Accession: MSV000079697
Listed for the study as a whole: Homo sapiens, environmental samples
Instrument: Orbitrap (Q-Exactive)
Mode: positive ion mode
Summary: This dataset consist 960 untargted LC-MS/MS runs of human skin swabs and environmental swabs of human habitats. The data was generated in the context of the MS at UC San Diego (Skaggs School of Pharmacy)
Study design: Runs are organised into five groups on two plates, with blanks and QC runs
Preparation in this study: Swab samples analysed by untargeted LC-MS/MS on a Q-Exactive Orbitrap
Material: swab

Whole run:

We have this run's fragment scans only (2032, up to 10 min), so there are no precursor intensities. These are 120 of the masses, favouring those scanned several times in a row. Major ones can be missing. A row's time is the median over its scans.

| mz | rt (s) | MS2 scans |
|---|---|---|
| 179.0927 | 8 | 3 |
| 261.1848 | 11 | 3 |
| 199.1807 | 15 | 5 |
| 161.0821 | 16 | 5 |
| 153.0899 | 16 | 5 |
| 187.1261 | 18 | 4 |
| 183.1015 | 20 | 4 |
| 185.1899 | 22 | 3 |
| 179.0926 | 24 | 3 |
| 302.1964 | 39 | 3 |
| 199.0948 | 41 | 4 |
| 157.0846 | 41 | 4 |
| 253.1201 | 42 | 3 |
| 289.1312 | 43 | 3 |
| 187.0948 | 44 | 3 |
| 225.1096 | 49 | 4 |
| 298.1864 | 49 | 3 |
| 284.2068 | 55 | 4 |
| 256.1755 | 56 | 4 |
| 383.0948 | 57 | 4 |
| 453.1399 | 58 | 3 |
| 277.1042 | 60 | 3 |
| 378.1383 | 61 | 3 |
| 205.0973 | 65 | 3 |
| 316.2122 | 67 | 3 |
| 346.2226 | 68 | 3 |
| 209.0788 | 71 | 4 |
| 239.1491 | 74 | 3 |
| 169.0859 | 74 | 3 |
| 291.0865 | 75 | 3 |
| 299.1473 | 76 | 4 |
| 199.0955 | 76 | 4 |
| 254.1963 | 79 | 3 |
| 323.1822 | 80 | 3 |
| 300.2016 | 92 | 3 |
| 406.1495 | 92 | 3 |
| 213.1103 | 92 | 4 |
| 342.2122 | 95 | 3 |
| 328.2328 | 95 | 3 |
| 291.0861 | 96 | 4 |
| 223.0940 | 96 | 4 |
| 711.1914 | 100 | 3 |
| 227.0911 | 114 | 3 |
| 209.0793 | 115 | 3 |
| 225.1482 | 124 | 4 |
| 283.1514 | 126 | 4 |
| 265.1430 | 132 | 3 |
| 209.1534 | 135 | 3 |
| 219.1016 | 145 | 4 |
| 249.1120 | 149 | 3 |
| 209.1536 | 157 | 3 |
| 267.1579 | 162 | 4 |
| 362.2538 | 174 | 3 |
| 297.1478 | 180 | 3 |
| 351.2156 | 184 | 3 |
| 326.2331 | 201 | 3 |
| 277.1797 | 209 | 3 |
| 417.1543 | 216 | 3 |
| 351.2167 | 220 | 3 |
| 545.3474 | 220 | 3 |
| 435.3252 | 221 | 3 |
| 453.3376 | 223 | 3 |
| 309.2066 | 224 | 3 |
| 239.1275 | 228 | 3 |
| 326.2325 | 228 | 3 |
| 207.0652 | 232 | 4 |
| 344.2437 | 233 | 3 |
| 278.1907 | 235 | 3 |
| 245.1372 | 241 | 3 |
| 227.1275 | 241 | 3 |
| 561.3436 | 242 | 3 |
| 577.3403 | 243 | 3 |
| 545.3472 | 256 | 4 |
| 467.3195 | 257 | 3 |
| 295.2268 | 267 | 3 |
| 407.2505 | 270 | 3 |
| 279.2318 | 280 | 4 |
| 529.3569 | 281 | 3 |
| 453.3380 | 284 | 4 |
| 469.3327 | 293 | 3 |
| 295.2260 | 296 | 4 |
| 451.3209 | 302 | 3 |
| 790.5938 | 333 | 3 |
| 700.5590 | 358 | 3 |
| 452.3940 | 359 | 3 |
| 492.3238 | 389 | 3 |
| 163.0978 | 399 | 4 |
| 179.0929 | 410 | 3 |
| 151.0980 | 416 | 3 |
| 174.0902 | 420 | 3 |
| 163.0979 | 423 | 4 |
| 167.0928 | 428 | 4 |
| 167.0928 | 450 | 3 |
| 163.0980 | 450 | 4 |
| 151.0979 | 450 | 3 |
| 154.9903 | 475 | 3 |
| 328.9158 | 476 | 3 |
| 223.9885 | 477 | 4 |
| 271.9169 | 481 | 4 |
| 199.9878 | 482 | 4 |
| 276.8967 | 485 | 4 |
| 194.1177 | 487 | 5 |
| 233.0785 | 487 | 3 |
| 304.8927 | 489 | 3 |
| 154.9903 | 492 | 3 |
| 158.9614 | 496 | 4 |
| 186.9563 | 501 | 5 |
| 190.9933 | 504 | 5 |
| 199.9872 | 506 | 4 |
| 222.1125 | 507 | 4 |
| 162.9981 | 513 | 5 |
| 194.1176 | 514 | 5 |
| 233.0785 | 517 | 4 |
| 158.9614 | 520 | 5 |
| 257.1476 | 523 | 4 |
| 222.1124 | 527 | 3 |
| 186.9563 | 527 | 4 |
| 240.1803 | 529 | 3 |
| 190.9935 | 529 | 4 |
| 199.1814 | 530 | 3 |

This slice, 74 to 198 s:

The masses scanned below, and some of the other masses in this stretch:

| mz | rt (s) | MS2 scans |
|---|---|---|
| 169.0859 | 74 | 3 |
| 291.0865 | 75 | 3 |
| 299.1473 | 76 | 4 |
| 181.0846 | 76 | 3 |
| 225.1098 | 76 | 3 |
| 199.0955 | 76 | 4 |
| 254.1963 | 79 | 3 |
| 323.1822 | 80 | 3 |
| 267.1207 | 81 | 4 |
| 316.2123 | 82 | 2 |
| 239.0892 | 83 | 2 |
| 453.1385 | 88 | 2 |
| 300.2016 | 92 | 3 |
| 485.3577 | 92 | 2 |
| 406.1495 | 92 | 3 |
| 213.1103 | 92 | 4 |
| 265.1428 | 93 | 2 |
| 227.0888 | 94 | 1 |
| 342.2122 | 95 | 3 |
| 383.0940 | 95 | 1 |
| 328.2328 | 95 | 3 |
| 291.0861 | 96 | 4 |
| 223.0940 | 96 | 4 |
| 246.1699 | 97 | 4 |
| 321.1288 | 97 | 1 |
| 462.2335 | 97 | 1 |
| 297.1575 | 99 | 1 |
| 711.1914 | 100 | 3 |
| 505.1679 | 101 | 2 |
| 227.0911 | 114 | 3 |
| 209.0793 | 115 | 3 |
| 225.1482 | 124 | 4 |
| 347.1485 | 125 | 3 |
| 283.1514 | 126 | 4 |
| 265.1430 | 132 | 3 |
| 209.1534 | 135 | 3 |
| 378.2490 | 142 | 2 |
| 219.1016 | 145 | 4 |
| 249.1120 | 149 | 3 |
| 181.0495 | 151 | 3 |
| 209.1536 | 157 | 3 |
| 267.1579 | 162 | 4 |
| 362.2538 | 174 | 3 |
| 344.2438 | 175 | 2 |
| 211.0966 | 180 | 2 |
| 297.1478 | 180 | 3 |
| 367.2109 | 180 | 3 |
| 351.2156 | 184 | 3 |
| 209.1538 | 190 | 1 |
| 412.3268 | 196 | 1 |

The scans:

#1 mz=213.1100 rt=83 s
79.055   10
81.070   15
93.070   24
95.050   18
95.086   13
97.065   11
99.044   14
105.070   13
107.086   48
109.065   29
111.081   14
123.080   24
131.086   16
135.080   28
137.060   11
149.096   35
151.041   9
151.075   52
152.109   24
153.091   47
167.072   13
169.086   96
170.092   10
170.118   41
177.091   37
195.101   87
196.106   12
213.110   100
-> Best ion formula, uncertain: C9H18NaO4+. The call may need more than this one scan.

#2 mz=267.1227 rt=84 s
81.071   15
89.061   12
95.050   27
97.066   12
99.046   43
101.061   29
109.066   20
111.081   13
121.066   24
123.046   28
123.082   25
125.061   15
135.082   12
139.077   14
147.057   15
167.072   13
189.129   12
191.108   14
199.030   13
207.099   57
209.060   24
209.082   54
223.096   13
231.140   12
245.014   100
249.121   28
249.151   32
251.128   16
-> Losses from the precursor: C6H10O4 to 121.066. Small ions: 109.066 C7H9O+.

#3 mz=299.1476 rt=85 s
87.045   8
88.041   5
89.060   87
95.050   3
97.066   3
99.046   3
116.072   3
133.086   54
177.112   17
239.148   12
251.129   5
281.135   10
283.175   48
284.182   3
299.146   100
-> Best ion formula, uncertain: C13H24NaO6+. A better scan would help confirm this. (p = 0.73)

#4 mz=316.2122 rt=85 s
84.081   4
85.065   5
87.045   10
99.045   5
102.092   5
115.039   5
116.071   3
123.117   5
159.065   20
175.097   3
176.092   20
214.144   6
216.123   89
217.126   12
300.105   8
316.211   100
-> Tentatively COC(=O)CCC(=O)OCCN1C(C)(C)CC(O)CC1(C)C (C16H29NO5, [M+H]+). (p = 0.63).
Candidates for C16H29NO5 [M+H]+, with the chance of each:
- COC(=O)CCC(=O)OCCN1C(C)(C)CC(O)CC1(C)C 0.63
- C=C(CC(=O)OC)OOCCN1C(C)(C)CC(O)CC1(C)C 0.06
- COC(=O)CCC(=O)OCCN1C(C)(C)CCC(O)C1(C)C 0.03
- not listed 0.28

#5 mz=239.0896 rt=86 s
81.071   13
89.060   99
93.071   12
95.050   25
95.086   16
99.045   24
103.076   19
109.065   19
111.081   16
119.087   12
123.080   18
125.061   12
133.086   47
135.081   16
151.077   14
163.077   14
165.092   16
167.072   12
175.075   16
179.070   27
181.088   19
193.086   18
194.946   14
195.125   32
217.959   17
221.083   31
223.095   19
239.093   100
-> Losses from the precursor: CH2O2 to 193.086, C2H4O2 to 179.070, CH2O2 + H2O to 175.075. Small ions: 109.065 C7H9O+, 103.076 C5H11O2+, 99.045 C5H7O2+, 95.050 C6H7O+, 89.060 C4H9O2+. Often a marker: 89.060 (polyethylene glycol unit); isomers are possible.

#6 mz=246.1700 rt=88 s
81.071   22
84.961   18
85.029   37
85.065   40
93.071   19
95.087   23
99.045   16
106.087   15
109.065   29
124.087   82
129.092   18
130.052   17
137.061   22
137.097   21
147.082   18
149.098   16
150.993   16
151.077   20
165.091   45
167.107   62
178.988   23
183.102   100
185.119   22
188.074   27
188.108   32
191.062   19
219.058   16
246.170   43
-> The ion is C12H24NO4+. A better scan would help confirm this.

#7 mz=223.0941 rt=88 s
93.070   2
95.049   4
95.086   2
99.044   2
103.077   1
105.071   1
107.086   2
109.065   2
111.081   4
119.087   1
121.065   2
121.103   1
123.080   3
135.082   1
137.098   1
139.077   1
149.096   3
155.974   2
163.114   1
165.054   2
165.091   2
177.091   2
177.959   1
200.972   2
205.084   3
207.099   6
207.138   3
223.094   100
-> Best ion formula, uncertain: C10H16NaO4+.

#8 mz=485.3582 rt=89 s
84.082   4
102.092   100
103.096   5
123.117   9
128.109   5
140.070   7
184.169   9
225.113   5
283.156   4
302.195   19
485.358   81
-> Likely CC1(C)CC(OC(=O)CCC(=O)OC2CC(C)(C)N(CCO)C(C)(C)C2)CC(C)(C)N1CCO (C26H48N2O6, [M+H]+). (p = 0.72).
Candidates for C26H48N2O6 [M+H]+, with the chance of each:
- CC1(C)CC(OC(=O)CCC(=O)OC2CC(C)(C)N(CCO)C(C)(C)C2)CC(C)(C)N1CCO 0.72
- CCON1C(C)(C)CC(OC(=O)CCC(=O)OC2CC(C)(C)N(OCC)C(C)(C)C2)CC1(C)C 0.04
- not listed 0.24

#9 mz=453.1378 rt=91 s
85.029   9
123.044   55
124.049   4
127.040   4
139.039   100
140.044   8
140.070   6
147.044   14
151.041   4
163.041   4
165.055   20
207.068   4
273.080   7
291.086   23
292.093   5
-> Tentatively Catechin 7-O-glucopyranoside, OCC1OC(Oc2cc(O)c3c(c2)OC(c2ccc(O)c(O)c2)C(O)C3)C(O)C(O)C1O or a related isomer (C21H24O11, [M+H]+). (p = 0.50) Class: Flavonoids.

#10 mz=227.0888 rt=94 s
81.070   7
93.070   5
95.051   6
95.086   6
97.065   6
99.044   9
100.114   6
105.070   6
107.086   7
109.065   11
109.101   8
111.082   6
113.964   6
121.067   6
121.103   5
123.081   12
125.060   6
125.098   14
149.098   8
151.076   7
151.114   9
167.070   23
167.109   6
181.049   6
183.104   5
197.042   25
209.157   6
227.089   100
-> The ion is C9H16NaO5+. This ion alone may not settle the call.

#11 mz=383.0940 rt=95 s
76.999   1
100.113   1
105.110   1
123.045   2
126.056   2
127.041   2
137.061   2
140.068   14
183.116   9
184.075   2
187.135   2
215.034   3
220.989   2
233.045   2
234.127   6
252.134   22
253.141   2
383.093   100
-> The ion is C15H20NaO10+. A better scan would help confirm this.

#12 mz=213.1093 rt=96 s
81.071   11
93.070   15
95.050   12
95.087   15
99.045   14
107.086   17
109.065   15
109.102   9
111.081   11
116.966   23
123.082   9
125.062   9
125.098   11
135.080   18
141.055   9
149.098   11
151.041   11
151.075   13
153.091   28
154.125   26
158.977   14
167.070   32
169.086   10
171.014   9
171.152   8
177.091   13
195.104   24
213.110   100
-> Best ion formula, uncertain: C9H18NaO4+. The call may need more than this one scan.

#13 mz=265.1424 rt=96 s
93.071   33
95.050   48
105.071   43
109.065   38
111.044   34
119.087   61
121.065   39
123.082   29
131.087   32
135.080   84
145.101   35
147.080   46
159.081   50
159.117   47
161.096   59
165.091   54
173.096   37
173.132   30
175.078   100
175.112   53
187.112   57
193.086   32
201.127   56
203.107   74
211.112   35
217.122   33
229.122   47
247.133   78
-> Losses from the precursor: H2O to 247.133, 2 H2O to 229.122, 3 H2O to 211.112, CH2O2 + H2O to 201.127. Small ions: 159.117 C12H15+, 145.101 C11H13+, 121.065 C8H9O+, 109.065 C7H9O+, 95.050 C6H7O+.

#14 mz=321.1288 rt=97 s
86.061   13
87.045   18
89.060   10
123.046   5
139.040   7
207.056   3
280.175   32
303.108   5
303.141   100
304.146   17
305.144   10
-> Small ions: 89.060 C4H9O2+, 87.045 C4H7O2+, 86.061 C4H8NO+.

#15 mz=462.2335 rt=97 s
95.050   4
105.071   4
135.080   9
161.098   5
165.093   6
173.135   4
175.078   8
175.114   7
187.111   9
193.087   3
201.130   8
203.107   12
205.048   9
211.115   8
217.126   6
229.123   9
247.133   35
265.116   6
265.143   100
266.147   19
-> Likely formula C21H32O10 ([M+NH4]+, ion C21H36NO10+). (p = 0.90). Class: Prenol lipids. A better scan would help confirm this.
Candidates for C21H32O10 [M+NH4]+, with the chance of each:
- dihydrophaseic acid 4-O-glucoside, CC(C=CC1(O)C2(C)COC1(C)CC(OC1OC(CO)C(O)C(O)C1O)C2)=CC(=O)O 0.40
- CC1C2(OC3OC(CO)C(O)C(O)C3O)CC34CC(=O)OC3(CC(O)C4C)C1(C)CO2 0.10
- not listed 0.50

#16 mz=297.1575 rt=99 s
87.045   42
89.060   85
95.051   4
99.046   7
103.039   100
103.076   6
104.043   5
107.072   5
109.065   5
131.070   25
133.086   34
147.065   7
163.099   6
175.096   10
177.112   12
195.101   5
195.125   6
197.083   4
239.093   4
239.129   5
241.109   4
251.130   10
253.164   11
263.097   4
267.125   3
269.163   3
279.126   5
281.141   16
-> Reads as magnesium adduct ion (MgC17H23NO2+). (p = 0.78)

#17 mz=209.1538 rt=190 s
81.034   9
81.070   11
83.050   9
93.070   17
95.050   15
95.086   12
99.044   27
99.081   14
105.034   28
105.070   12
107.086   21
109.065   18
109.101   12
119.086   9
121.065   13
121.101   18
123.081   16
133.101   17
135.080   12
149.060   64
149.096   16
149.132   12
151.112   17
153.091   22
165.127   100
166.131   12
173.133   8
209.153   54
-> Likely formula C13H20O2 ([M+H]+, ion C13H21O2+). (p = 0.86)

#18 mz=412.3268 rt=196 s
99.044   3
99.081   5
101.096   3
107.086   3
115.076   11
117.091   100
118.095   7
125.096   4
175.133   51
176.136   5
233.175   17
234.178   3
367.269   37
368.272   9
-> Best ion formula, uncertain: C20H46NO7+. (p = 0.56).
Candidates for C20H42O7 [M+NH4]+, with the chance of each:
- CCOCC(C)OCC(C)OCC(C)OCC(C)OCC(C)OCC(C)O 0.21
- CCOC(C)COC(C)COC(C)COC(C)COC(C)COC(C)CO 0.09
- not listed 0.70

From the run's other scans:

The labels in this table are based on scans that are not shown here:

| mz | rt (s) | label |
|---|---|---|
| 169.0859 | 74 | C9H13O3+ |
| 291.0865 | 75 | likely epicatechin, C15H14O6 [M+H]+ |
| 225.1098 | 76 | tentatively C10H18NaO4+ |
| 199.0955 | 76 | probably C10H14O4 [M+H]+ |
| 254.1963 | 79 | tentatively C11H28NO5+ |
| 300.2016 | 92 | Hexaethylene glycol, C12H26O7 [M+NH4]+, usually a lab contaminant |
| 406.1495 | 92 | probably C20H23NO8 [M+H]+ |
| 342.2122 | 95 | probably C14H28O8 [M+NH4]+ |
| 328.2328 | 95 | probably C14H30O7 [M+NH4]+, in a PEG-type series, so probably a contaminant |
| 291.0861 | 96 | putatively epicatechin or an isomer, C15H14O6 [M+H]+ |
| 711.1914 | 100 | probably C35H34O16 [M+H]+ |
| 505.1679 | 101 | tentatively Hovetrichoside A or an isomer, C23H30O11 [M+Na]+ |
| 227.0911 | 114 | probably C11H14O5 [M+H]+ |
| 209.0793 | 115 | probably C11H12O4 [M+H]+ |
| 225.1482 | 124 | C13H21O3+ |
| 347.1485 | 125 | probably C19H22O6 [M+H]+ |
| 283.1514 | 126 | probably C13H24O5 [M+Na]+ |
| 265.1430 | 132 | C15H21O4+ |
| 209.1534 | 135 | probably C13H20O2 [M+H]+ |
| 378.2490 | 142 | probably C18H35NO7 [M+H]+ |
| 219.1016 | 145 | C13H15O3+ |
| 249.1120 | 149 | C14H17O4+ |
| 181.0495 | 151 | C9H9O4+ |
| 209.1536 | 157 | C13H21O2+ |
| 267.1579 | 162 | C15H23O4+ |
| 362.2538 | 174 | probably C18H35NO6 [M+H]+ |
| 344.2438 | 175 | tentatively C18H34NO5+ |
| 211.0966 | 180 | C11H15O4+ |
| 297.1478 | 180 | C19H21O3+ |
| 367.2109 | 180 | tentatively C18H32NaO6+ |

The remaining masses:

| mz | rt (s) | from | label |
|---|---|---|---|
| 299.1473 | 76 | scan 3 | tentatively C13H24NaO6+ |
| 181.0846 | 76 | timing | probably [M+H-H2O]+ of the molecule that gives 199.0955 (C10H14O4) |
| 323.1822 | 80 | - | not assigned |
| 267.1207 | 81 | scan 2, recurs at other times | not assigned (perhaps background, or a peak's tail) |
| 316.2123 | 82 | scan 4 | tentatively COC(=O)CCC(=O)OCCN1C(C)(C)CC(O)CC1(C)C, C16H29NO5 [M+H]+, usually a lab contaminant |
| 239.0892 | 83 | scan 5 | not assigned |
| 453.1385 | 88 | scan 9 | tentatively Catechin 7-O-glucopyranoside or an isomer, C21H24O11 [M+H]+ |
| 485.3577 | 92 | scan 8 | likely CC1(C)CC(OC(=O)CCC(=O)OC2CC(C)(C)N(CCO)C(C)(C)C2)CC(C)(C)N1CCO, C26H48N2O6 [M+H]+, usually a lab contaminant |
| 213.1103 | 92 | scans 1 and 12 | tentatively C9H18NaO4+ |
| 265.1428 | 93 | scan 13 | not assigned |
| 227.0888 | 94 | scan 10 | probably C9H16NaO5+ |
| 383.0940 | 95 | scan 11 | probably C15H20NaO10+ |
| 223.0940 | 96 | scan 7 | tentatively C10H16NaO4+ |
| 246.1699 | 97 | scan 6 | probably C12H24NO4+ |
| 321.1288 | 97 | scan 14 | not assigned |
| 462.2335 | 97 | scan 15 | probably C21H32O10 [M+NH4]+ |
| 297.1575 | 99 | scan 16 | probably a magnesium adduct ion |
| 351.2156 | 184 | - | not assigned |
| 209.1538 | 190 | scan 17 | probably C13H20O2 [M+H]+ |
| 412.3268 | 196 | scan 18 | tentatively C20H46NO7+ |

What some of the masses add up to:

- At 76 s, 2 masses probably come from one molecule, C10H14O4: 199.0955 [M+H]+ and 181.0846 [M+H-H2O]+.